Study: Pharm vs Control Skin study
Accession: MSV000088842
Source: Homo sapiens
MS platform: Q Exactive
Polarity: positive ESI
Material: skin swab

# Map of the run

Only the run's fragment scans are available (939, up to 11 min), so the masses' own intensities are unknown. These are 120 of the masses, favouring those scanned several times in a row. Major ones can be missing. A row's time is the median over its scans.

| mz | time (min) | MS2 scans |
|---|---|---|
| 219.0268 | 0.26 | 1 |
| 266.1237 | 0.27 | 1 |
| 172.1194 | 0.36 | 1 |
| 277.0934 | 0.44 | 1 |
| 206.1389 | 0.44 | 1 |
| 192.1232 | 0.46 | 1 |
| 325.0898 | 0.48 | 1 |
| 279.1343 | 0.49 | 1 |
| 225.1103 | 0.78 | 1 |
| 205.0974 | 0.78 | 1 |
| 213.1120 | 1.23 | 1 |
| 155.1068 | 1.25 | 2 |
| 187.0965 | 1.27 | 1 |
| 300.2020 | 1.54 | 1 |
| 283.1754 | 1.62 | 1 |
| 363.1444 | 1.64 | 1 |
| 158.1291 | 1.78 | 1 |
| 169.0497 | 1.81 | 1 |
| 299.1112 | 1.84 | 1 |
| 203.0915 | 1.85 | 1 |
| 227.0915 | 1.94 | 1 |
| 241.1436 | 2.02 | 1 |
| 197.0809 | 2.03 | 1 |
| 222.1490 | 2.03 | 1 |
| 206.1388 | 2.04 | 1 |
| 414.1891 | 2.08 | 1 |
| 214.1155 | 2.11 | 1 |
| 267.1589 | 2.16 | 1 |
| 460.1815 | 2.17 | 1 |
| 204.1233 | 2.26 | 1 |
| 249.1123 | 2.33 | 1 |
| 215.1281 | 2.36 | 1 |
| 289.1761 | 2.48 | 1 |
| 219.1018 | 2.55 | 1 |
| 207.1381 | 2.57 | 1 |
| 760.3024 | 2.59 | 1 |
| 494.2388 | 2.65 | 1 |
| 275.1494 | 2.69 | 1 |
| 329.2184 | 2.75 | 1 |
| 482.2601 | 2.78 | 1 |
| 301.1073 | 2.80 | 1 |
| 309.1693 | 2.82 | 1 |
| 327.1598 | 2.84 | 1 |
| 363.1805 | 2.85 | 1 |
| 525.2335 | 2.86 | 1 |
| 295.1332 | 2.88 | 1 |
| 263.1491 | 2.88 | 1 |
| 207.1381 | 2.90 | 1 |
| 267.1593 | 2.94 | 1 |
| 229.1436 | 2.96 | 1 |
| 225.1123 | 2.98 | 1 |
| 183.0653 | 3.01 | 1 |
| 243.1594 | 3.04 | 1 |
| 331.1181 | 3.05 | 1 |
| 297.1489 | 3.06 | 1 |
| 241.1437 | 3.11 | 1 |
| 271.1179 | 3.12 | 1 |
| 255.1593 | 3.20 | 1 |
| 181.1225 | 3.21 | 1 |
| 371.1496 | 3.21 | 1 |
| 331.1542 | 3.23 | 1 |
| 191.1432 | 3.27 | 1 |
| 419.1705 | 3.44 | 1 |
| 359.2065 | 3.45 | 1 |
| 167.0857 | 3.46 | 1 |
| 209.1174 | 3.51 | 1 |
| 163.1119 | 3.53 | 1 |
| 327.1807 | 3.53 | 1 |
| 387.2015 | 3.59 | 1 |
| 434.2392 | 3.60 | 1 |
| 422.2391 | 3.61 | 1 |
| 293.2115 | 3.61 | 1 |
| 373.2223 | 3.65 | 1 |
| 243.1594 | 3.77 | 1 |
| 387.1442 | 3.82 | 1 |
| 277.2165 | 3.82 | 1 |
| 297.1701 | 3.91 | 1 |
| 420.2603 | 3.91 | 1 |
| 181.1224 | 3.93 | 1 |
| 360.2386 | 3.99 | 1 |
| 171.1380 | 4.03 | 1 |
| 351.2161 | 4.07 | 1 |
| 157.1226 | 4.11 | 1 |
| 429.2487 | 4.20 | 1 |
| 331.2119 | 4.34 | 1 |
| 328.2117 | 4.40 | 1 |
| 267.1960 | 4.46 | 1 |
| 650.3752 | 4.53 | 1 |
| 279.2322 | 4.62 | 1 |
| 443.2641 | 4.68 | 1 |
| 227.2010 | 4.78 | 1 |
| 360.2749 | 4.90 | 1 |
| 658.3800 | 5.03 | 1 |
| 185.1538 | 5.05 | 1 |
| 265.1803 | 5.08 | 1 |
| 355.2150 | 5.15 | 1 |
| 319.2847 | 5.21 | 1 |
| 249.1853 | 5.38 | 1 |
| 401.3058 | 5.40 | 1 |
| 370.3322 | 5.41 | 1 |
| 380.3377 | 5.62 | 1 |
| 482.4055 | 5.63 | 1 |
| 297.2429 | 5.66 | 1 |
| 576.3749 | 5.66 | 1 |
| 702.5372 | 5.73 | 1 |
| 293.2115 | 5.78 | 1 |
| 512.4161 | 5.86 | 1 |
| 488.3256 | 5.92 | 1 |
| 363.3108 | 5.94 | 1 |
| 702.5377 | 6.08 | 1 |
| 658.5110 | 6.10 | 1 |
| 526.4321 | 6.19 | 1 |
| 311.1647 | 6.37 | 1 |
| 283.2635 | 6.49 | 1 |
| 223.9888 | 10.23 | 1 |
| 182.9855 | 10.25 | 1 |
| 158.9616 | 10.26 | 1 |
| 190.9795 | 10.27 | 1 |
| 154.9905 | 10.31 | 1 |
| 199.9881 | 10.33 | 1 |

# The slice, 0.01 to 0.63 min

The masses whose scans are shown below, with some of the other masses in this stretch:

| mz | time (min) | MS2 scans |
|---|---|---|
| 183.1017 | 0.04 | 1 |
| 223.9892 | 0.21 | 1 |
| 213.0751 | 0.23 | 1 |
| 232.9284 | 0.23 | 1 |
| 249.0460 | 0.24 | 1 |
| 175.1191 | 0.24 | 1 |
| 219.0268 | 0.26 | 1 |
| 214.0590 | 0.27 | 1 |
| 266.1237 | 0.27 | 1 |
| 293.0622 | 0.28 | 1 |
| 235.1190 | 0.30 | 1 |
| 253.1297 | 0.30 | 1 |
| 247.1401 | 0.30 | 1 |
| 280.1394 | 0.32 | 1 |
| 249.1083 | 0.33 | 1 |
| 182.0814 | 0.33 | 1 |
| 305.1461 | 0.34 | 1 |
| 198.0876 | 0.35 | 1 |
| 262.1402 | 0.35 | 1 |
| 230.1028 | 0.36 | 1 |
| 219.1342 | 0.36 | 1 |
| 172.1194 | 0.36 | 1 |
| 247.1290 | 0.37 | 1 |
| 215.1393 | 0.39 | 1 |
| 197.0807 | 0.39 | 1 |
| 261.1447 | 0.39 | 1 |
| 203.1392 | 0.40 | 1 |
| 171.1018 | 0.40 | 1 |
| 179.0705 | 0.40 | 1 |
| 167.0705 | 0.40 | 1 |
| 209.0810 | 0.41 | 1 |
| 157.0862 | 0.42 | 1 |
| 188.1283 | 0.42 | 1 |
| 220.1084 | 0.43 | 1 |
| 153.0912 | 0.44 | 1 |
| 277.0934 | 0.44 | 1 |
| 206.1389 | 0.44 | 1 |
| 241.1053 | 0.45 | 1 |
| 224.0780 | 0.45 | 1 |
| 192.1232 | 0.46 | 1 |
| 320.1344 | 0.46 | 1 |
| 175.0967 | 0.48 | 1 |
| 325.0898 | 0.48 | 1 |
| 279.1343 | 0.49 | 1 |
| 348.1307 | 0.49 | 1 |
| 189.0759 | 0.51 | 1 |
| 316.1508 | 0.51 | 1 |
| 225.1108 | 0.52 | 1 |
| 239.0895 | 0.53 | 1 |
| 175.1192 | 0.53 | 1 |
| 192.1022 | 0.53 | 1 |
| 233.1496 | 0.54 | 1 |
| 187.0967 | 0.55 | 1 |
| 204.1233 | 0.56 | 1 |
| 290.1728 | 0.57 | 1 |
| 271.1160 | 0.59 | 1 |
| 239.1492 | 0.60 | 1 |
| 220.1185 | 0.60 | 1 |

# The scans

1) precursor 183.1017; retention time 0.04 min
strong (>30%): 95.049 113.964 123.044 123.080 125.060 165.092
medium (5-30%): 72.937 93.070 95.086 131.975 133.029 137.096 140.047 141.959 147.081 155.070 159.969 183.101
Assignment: Likely formula C10H14O3 ([M+H]+, ion C10H15O3+). Confidence 0.81.
Fragment ions: 93.070 C7H9+ loss of C3H6O3 | 95.049 C6H7O+ loss of C4H8O2 | 95.086 C7H11+ loss of C3H4O3 | 123.044 C7H7O2+ loss of C3H8O | 125.060 C7H9O2+ loss of C3H6O | 137.096 C9H13O+ loss of CH2O2 | 140.047 C7H8O3+• | 147.081 C10H11O+ loss of 2 H2O | 155.070 C8H11O3+ loss of C2H4 | 165.092 C10H13O2+ loss of H2O | 183.101 C10H15O3+ (precursor)

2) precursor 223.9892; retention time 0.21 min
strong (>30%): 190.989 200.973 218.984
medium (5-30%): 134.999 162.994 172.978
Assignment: Likely metal adduct ion. Confidence 0.58.

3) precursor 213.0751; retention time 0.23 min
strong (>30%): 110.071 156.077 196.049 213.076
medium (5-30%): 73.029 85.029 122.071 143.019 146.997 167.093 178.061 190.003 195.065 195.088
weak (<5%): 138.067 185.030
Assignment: Likely Arginine, NC(N)=NCCCC(N)C(=O)O (C6H14N4O2, [M+K]+). This ion alone may not settle the call. Confidence 0.72.
Fragment ions: 73.029 C3H5O2+ | 85.029 C4H5O2+ | 110.071 C5H8N3+ | 122.071 C6H8N3+ | 138.067 C6H8N3O+ | 156.077 C6H10N3O2+ | 195.065 C6H12KN4O+ loss of H2O | 196.049 C6H11KN3O2+ loss of NH3 | 213.076 C6H14KN4O2+ (precursor)

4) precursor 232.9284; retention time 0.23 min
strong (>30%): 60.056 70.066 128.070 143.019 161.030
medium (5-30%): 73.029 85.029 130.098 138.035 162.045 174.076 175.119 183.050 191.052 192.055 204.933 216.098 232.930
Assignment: Precursor loses CO to 204.933. No formula scored well. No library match.

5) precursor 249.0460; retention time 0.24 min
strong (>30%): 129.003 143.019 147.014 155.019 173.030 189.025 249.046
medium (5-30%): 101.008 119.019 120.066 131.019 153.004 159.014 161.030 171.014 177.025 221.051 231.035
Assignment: Precursor loses CO to 221.051, C2H4O2 to 189.025. No formula scored well. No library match.

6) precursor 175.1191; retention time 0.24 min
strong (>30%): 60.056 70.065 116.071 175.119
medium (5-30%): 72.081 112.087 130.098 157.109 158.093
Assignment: Comes out with scan 3, and together they fit one molecule, C6H14N4O2, as [M+K]+ there and [M+H]+ here. [M+H]+, C6H14N4O2, N=C(N)NCCCC(N)C(=O)O, Arginine [level 2]. Class: Organic acids and derivatives > Carboxylic acids and derivatives.
Fragment ions: 70.065 C4H8N+ | 72.081 C4H10N+ | 112.087 C5H10N3+ loss of CH5NO2 | 116.071 C5H10NO2+ loss of CH5N3 | 130.098 C5H12N3O+ loss of CH3NO | 157.109 C6H13N4O+ loss of H2O | 158.093 C6H12N3O2+ loss of NH3 | 175.119 C6H15N4O2+ (precursor)

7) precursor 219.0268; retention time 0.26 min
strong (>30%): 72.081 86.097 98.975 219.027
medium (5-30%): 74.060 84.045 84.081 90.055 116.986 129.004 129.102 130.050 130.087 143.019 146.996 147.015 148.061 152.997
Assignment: Small ions: 130.050 C5H8NO3+, 90.055 C3H8NO2+, 84.045 C4H6NO+, 74.060 C3H8NO+. No formula scored well. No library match.

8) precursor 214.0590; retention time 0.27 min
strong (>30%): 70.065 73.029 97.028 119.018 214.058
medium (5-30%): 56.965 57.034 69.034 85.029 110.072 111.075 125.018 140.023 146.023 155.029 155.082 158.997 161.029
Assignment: Ion formula C6H13KN3O3+; adduct and structure open. This ion alone may not settle the call.

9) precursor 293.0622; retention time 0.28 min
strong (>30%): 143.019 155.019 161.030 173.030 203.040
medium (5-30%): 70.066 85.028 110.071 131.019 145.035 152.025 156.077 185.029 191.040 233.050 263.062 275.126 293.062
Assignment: Small ions: 85.028 C4H5O2+, 70.066 C4H8N+. No formula scored well. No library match.

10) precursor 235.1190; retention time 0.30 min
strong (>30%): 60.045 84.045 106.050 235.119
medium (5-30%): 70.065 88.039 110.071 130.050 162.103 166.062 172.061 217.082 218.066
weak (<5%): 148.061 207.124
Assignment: Ion formula C11H15N4O2+; adduct and structure open. Confidence 1.00. Class: Carboxylic acids and derivatives.
Fragment ions: 60.045 C2H6NO+ | 70.065 C4H8N+ | 84.045 C4H6NO+ | 88.039 C3H6NO2+ | 110.071 C5H8N3+ | 162.103 C9H12N3+ loss of C2H3NO2 | 166.062 C7H8N3O2+ loss of C4H7N | 207.124 C10H15N4O+ loss of CO | 235.119 C11H15N4O2+ (precursor)

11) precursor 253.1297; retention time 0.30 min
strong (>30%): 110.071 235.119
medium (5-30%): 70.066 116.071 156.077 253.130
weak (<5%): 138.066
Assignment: [M+H]+ of C11H16N4O3; a weak lead is Histidylproline, NC(Cc1c[nH]cn1)C(=O)N1CCCC1C(=O)O or something close to it. Confidence 0.54. Class: Carboxylic acids and derivatives.
Fragment ions: 70.066 C4H8N+ | 110.071 C5H8N3+ | 116.071 C5H10NO2+ | 138.066 C6H8N3O+ | 156.077 C6H10N3O2+ loss of C5H7NO | 235.119 C11H15N4O2+ loss of H2O | 253.130 C11H17N4O3+ (precursor)

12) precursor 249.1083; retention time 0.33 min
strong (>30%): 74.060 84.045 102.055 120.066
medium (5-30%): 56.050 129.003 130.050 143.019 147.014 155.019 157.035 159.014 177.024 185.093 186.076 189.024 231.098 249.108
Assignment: Likely gamma-glutamylthreonine, CC(O)C(NC(=O)CCC(N)C(=O)O)C(=O)O (C9H16N2O6, [M+H]+). Confidence 0.74. Class: Carboxylic acids and derivatives.
Structure candidates for C9H16N2O6 [M+H]+, most likely first: gamma-glutamylthreonine, CC(O)C(NC(=O)CCC(N)C(=O)O)C(=O)O (74%) | something else (26%)
Fragment ions: 56.050 C3H6N+ | 74.060 C3H8NO+ | 84.045 C4H6NO+ | 102.055 C4H8NO2+ | 120.066 C4H10NO3+ | 130.050 C5H8NO3+ | 185.093 C8H13N2O3+ loss of CH2O2 + H2O | 186.076 C8H12NO4+ loss of CH5NO2 | 231.098 C9H15N2O5+ loss of H2O | 249.108 C9H17N2O6+ (precursor)

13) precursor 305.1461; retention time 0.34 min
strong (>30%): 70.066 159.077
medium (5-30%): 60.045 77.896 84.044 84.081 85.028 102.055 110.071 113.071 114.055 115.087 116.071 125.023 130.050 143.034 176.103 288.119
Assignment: Likely gamma-glutamylcitrulline, NC(=O)NCCCC(NC(=O)CCC(N)C(=O)O)C(=O)O (C11H20N4O6, [M+H]+). Confidence 0.74. Class: Carboxylic acids and derivatives.
Structure candidates for C11H20N4O6 [M+H]+, most likely first: gamma-glutamylcitrulline, NC(=O)NCCCC(NC(=O)CCC(N)C(=O)O)C(=O)O (74%) | something else (26%)
Fragment ions: 60.045 C2H6NO+ | 70.066 C4H8N+ | 84.044 C4H6NO+ | 84.081 C5H10N+ | 85.028 C4H5O2+ | 102.055 C4H8NO2+ | 110.071 C5H8N3+ | 113.071 C5H9N2O+ | 114.055 C5H8NO2+ | 115.087 C5H11N2O+ | 116.071 C5H10NO2+ | 125.023 C6H5O3+ | 130.050 C5H8NO3+ | 143.034 C6H7O4+ | 159.077 C6H11N2O3+ | 176.103 C6H14N3O3+ | 288.119 C11H18N3O6+ loss of NH3

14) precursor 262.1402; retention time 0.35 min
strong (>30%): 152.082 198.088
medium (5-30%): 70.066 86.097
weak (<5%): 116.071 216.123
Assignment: Best ion formula, uncertain: C10H20N3O5+. This ion alone may not settle the call. Confidence 0.55.
Fragment ions: 70.066 C4H8N+ | 86.097 C5H12N+ | 116.071 C5H10NO2+ | 152.082 C7H10N3O+ | 198.088 C8H12N3O3+

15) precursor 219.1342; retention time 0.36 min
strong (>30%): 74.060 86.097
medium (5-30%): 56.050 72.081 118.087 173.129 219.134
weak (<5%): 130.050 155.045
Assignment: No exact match. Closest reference: Thr-Ile, CCC(C)C(NC(=O)C(N)C(C)O)C(=O)O ([M+H]+ 233.1496), shifted by -14.0157 (-CH2). So [M+H]+ of C9H18N2O4. The link is tentative.
Fragment ions: 56.050 C3H6N+ | 72.081 C4H10N+ | 74.060 C3H8NO+ | 86.097 C5H12N+ | 118.087 C5H12NO2+ | 173.129 C8H17N2O2+ loss of CH2O2 | 219.134 C9H19N2O4+ (precursor)

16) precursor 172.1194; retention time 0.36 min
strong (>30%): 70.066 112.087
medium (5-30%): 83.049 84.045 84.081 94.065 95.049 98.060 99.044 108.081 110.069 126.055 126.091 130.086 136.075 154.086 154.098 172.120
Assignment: Best ion formula, uncertain: C6H14N5O+. Confidence 0.83.
Structure candidates for C6H13N5O [M+H]+, most likely first: N=C(N)NCCCC(=N)C(N)=O (in silico) (5%) | Moroxydine, N=C(N=C(N)N)N1CCOCC1 (4%) | NC(N)=NCCCC(N)N=C=O (in silico) (3%) | something else (88%)
Fragment ions: 70.066 C4H8N+ | 84.045 C4H6NO+ loss of C2H8N4 | 112.087 C5H10N3+ loss of CH4N2O | 172.120 C6H14N5O+ (precursor)

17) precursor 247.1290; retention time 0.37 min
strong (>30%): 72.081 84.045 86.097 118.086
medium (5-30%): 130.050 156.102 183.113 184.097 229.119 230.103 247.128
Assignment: [M+H]+ of C10H18N2O5; best candidate, uncertain: gamma-glutamylvaline, CC(C)C(NC(=O)CCC(N)C(=O)O)C(=O)O. Confidence 0.70.
Structure candidates for C10H18N2O5 [M+H]+, most likely first: gamma-glutamylvaline, CC(C)C(NC(=O)CCC(N)C(=O)O)C(=O)O (70%) | 2-amino-5-[[(1S)-1-carboxybutyl]amino]-5-oxopentanoic acid, CCCC(NC(=O)CCC(N)C(=O)O)C(=O)O (4%) | something else (26%)
Fragment ions: 72.081 C4H10N+ | 84.045 C4H6NO+ | 86.097 C5H12N+ | 118.086 C5H12NO2+ | 130.050 C5H8NO3+ | 156.102 C8H14NO2+ loss of C2H5NO3 | 183.113 C9H15N2O2+ loss of CH2O2 + H2O | 184.097 C9H14NO3+ loss of CH5NO2 | 229.119 C10H17N2O4+ loss of H2O | 230.103 C10H16NO5+ loss of NH3 | 247.128 C10H19N2O5+ (precursor)

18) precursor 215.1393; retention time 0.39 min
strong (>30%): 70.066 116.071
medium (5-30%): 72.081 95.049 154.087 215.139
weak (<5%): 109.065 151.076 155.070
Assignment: Likely formula C10H18N2O3 ([M+H]+, ion C10H19N2O3+). Confidence 0.97.
Structure candidates for C10H18N2O3 [M+H]+, most likely first: H-Pro-Val-OH, CC(C)C(NC(=O)C1CCCN1)C(=O)O (11%) | something else (89%)
Fragment ions: 70.066 C4H8N+ | 72.081 C4H10N+ | 95.049 C6H7O+ | 109.065 C7H9O+ | 116.071 C5H10NO2+ loss of C5H9NO | 151.076 C9H11O2+ | 154.087 C8H12NO2+ loss of C2H7NO | 155.070 C8H11O3+ loss of C2H8N2 | 215.139 C10H19N2O3+ (precursor)

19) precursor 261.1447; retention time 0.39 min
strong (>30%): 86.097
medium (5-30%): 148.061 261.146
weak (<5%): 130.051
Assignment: Likely Leu-Glu, CC(C)CC(N)C(=O)NC(CCC(=O)O)C(=O)O or a close isomer (C11H20N2O5, [M+H]+). Confidence 0.88.
Fragment ions: 86.097 C5H12N+ | 130.051 C5H8NO3+ | 148.061 C5H10NO4+ | 261.146 C11H21N2O5+ (precursor)

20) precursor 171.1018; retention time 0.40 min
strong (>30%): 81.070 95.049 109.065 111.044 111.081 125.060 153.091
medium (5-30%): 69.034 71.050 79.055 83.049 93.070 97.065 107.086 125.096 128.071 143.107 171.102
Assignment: Likely formula C9H14O3 ([M+H]+, ion C9H15O3+). Confidence 0.85.
Fragment ions: 69.034 C4H5O+ | 71.050 C4H7O+ | 79.055 C6H7+ loss of C3H8O3 | 81.070 C6H9+ loss of C3H6O3 | 83.049 C5H7O+ loss of C4H8O2 | 93.070 C7H9+ loss of C2H6O3 | 95.049 C6H7O+ loss of C3H8O2 | 97.065 C6H9O+ loss of C3H6O2 | 107.086 C8H11+ loss of CH2O2 + H2O | 109.065 C7H9O+ loss of C2H6O2 | 111.044 C6H7O2+ loss of C3H8O | 111.081 C7H11O+ loss of C2H4O2 | 125.060 C7H9O2+ loss of C2H6O | 125.096 C8H13O+ loss of CH2O2 | 143.107 C8H15O2+ loss of CO | 153.091 C9H13O2+ loss of H2O | 171.102 C9H15O3+ (precursor)

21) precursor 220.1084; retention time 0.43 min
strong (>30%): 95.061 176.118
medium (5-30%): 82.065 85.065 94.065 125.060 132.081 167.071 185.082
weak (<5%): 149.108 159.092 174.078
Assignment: Likely formula C11H13N3O2 ([M+H]+, ion C11H14N3O2+). Confidence 0.72.
Fragment ions: 82.065 C5H8N+ | 85.065 C5H9O+ | 94.065 C6H8N+ | 95.061 C5H7N2+ | 125.060 C7H9O2+ loss of C4H5N3 | 132.081 C9H10N+ loss of C2H4N2O2 | 149.108 C9H13N2+ loss of C2HNO2 | 159.092 C10H11N2+ loss of CH3NO2 | 176.118 C10H14N3+ loss of CO2

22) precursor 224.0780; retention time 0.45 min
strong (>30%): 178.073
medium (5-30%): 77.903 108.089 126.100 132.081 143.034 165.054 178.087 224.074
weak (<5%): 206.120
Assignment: Likely formula C8H9N5O3 ([M+H]+, ion C8H10N5O3+). This spectrum alone may not be enough to confirm it. Confidence 0.70.
Structure candidates for C8H9N5O3 [M+H]+, most likely first: 2-[(6-oxo-1,7-dihydropurin-2-yl)amino]propanoic acid, CC(Nc1nc2nc[nH]c2c(=O)[nH]1)C(=O)O (35%) | N2-Carboxyethyl-guanine, O=C(O)CCNc1nc2nc[nH]c2c(=O)[nH]1 (6%) | something else (59%)
Fragment ions: 178.073 C7H8N5O+ loss of CH2O2

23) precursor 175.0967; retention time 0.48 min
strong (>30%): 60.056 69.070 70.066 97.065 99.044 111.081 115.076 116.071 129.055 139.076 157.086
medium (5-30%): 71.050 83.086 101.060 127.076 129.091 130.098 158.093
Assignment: Precursor loses H2O to 157.086, 2 H2O to 139.076, C2H4O2 to 115.076, CH2O2 + H2O to 111.081. Small ions: 158.093 C6H12N3O2+, 157.086 C8H13O3+, 130.098 C5H12N3O+, 129.091 C7H13O2+, 129.055 C6H9O3+, 127.076 C7H11O2+, 116.071 C5H10NO2+, 115.076 C6H11O2+, 111.081 C7H11O+, 101.060 C5H9O2+, 99.044 C5H7O2+, 97.065 C6H9O+, 83.086 C6H11+, 71.050 C4H7O+, 70.066 C4H8N+, 69.070 C5H9+. No formula scored well. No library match.

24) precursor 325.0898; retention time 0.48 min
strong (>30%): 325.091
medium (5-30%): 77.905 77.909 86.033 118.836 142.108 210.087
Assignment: Ion formula C13H18NaO8+; adduct and structure open. This ion alone may not settle the call.

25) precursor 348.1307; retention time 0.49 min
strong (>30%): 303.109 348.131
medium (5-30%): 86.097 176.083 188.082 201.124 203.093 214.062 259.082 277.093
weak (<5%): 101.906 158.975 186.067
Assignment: Best ion formula, uncertain: C15H18N5O5+. Confidence 0.64.
Fragment ions: 86.097 C5H12N+ | 176.083 C9H10N3O+ | 186.067 C10H8N3O+ | 188.082 C10H10N3O+ | 203.093 C10H11N4O+ | 214.062 C11H8N3O2+ | 277.093 C12H13N4O4+ loss of C3H5NO | 303.109 C14H15N4O4+ loss of CH3NO | 348.131 C15H18N5O5+ (precursor)

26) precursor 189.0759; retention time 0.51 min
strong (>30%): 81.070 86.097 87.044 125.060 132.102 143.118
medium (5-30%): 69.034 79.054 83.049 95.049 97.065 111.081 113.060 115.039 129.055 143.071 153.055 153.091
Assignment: Precursor loses 2 H2O to 153.055, CH2O2 to 143.071, C2H4O2 to 129.055, CH2O2 + H2O to 125.060. Small ions: 143.071 C7H11O3+, 129.055 C6H9O3+, 125.060 C7H9O2+, 115.039 C5H7O3+, 113.060 C6H9O2+, 111.081 C7H11O+, 97.065 C6H9O+, 95.049 C6H7O+, 87.044 C4H7O2+, 83.049 C5H7O+, 81.070 C6H9+, 79.054 C6H7+, 69.034 C4H5O+. No formula scored well. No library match.

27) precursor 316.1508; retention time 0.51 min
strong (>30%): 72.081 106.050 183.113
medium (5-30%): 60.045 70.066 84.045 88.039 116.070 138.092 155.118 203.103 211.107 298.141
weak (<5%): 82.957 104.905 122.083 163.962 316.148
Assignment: Likely formula C13H21N3O6 ([M+H]+, ion C13H22N3O6+). Confidence 0.85.
Structure candidates, most likely first: Glu-Val-Ser, CC(C)C(NC(=O)C(N)CCC(=O)O)C(=O)NC(CO)C(=O)O as [M+H-H2O]+ (17%) | CC(C)C(NC(=O)C1CCC(=O)N1)C(=O)NC(CO)C(=O)O as [M+H]+ (in silico) (5%) | something else (78%)
Fragment ions: 60.045 C2H6NO+ | 70.066 C4H8N+ | 72.081 C4H10N+ | 84.045 C4H6NO+ | 88.039 C3H6NO2+ | 106.050 C3H8NO3+ | 116.070 C5H10NO2+ | 138.092 C8H12NO+ | 155.118 C8H15N2O+ | 183.113 C9H15N2O2+ | 203.103 C8H15N2O4+ | 211.107 C10H15N2O3+ | 298.141 C13H20N3O5+ loss of H2O | 316.148 C13H22N3O6+ (precursor)

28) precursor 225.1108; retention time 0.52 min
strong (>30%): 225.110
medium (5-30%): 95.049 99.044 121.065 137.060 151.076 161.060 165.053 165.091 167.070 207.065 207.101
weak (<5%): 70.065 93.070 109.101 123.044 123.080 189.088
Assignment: Precursor loses H2O to 207.101. Small ions: 151.076 C9H11O2+, 123.044 C7H7O2+, 121.065 C8H9O+, 109.101 C8H13+, 99.044 C5H7O2+, 95.049 C6H7O+, 93.070 C7H9+, 70.065 C4H8N+. No formula scored well. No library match.

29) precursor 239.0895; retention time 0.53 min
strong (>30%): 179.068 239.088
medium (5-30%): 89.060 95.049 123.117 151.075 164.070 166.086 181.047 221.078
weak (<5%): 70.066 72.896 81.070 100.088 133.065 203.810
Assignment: Likely formula C10H16O5 ([M+Na]+, ion C10H16NaO5+). Confidence 0.76.
Fragment ions: 81.070 C6H9+ | 89.060 C4H9O2+ | 95.049 C6H7O+ | 133.065 C9H9O+ | 151.075 C9H11O2+ | 179.068 C8H12NaO3+ loss of C2H4O2 | 181.047 C7H10NaO4+ loss of C3H6O | 239.088 C10H16NaO5+ (precursor)

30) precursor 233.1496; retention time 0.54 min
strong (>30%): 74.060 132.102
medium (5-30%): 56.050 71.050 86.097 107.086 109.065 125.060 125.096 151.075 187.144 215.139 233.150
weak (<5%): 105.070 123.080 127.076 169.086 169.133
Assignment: Likely formula C10H20N2O4 ([M+H]+, ion C10H21N2O4+). Confidence 0.95.
Fragment ions: 56.050 C3H6N+ | 71.050 C4H7O+ | 74.060 C3H8NO+ | 86.097 C5H12N+ | 105.070 C8H9+ | 107.086 C8H11+ | 109.065 C7H9O+ | 125.060 C7H9O2+ | 125.096 C8H13O+ | 127.076 C7H11O2+ | 132.102 C6H14NO2+ | 151.075 C9H11O2+ | 169.086 C9H13O3+ | 169.133 C9H17N2O+ loss of CH2O2 + H2O | 187.144 C9H19N2O2+ loss of CH2O2 | 215.139 C10H19N2O3+ loss of H2O | 233.150 C10H21N2O4+ (precursor)

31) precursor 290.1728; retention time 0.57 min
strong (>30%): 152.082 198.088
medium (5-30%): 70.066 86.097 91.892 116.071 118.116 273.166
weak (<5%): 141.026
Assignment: Small ions: 116.071 C5H10NO2+, 86.097 C5H12N+, 70.066 C4H8N+. No formula scored well. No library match.

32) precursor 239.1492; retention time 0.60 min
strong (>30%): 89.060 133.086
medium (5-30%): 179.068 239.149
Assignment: [M+H]+ of C10H22O6; best candidate, uncertain: pentaethylene glycol, OCCOCCOCCOCCOCCO. Confidence 0.64. Class: Organooxygen compounds.
Structure candidates for C10H22O6 [M+H]+, most likely first: pentaethylene glycol, OCCOCCOCCOCCOCCO (64%) | something else (36%)
Fragment ions: 89.060 C4H9O2+ | 133.086 C6H13O3+ | 239.149 C10H23O6+ (precursor)

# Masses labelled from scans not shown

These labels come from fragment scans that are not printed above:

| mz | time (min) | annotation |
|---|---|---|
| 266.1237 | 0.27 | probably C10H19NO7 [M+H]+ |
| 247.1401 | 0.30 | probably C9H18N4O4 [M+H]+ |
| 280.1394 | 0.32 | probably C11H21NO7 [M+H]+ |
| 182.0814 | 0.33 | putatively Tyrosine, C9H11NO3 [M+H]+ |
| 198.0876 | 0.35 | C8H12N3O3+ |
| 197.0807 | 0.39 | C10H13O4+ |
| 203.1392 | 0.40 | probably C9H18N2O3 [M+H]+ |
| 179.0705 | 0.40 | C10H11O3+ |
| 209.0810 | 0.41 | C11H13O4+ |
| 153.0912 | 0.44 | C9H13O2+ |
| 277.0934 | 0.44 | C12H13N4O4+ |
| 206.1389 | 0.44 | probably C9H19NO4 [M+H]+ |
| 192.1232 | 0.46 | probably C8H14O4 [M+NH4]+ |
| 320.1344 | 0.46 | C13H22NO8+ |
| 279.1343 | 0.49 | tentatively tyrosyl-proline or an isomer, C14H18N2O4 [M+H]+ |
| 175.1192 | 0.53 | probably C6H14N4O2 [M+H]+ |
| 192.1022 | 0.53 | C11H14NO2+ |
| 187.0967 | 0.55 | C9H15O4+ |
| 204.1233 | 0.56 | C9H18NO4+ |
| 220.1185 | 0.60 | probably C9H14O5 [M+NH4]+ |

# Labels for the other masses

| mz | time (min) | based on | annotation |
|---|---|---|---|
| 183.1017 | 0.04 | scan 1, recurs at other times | probably C10H14O3 [M+H]+ (perhaps background, or a peak's tail) |
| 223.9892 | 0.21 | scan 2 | probably a metal adduct ion |
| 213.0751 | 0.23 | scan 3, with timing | probably [M+K]+ of the molecule that gives 175.1191 (putatively Arginine) |
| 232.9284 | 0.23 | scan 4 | unknown |
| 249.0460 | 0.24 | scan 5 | unknown |
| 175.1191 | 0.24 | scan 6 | putatively Arginine, C6H14N4O2 [M+H]+ |
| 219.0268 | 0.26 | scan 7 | unknown |
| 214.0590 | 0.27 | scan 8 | probably C6H13KN3O3+ |
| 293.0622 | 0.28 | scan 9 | unknown |
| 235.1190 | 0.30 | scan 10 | C11H15N4O2+ |
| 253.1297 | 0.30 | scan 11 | tentatively Histidylproline or an isomer, C11H16N4O3 [M+H]+ |
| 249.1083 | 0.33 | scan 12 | likely gamma-glutamylthreonine, C9H16N2O6 [M+H]+ |
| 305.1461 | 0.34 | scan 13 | likely gamma-glutamylcitrulline, C11H20N4O6 [M+H]+ |
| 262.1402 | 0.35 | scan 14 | tentatively C10H20N3O5+ |
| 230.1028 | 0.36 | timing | probably [M+H-NH3]+ of the molecule that gives 247.1290 (tentatively gamma-glutamylvaline) |
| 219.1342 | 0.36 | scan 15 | probably C9H18N2O4 [M+H]+ |
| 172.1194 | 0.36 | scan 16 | tentatively C6H14N5O+ |
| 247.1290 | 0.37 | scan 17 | tentatively gamma-glutamylvaline, C10H18N2O5 [M+H]+ |
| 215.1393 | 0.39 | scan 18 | probably C10H18N2O3 [M+H]+ |
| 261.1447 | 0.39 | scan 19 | likely Leu-Glu or an isomer, C11H20N2O5 [M+H]+ |
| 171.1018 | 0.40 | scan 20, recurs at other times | probably C9H14O3 [M+H]+ (perhaps background, or a peak's tail) |
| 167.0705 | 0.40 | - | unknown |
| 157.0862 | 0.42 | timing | probably [M+H-H2O]+ of the molecule that gives 192.1232 (C8H14O4) |
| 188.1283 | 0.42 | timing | probably [M+H-H2O]+ of the molecule that gives 206.1389 (C9H19NO4) |
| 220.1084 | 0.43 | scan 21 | probably C11H13N3O2 [M+H]+ |
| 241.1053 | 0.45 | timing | probably [M+NH4]+ of the molecule that gives 224.0780 (C8H9N5O3) |
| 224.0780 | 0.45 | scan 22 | probably C8H9N5O3 [M+H]+ |
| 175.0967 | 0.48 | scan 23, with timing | probably [M+H]+ of the molecule that gives 192.1232 (C8H14O4) |
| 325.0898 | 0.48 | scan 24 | probably C13H18NaO8+ |
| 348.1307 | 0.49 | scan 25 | tentatively C15H18N5O5+ |
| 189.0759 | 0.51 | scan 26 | unknown |
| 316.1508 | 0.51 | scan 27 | probably C13H21N3O6 [M+H]+ |
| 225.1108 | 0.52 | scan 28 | unknown |
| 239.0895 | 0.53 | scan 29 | probably C10H16O5 [M+Na]+ |
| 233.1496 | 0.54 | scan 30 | probably C10H20N2O4 [M+H]+ |
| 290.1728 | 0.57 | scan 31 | unknown |
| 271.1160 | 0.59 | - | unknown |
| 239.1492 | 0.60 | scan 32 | tentatively pentaethylene glycol, C10H22O6 [M+H]+, usually a lab contaminant |

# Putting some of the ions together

- At 0.24 min, 2 masses probably come from one molecule, putatively Arginine (C6H14N4O2): 175.1191 [M+H]+ and 213.0751 [M+K]+.
- At 0.37 min, 2 masses probably come from one molecule, tentatively gamma-glutamylvaline (C10H18N2O5): 247.1290 [M+H]+ and 230.1028 [M+H-NH3]+.
- At 0.44 min, 2 masses probably come from one molecule, C9H19NO4: 206.1389 [M+H]+ and 188.1283 [M+H-H2O]+.
- At 0.45 min, 2 masses probably come from one molecule, C8H9N5O3: 224.0780 [M+H]+ and 241.1053 [M+NH4]+.
- At 0.46 min, 3 masses probably come from one molecule, C8H14O4: 192.1232 [M+NH4]+, 175.0967 [M+H]+ and 157.0862 [M+H-H2O]+.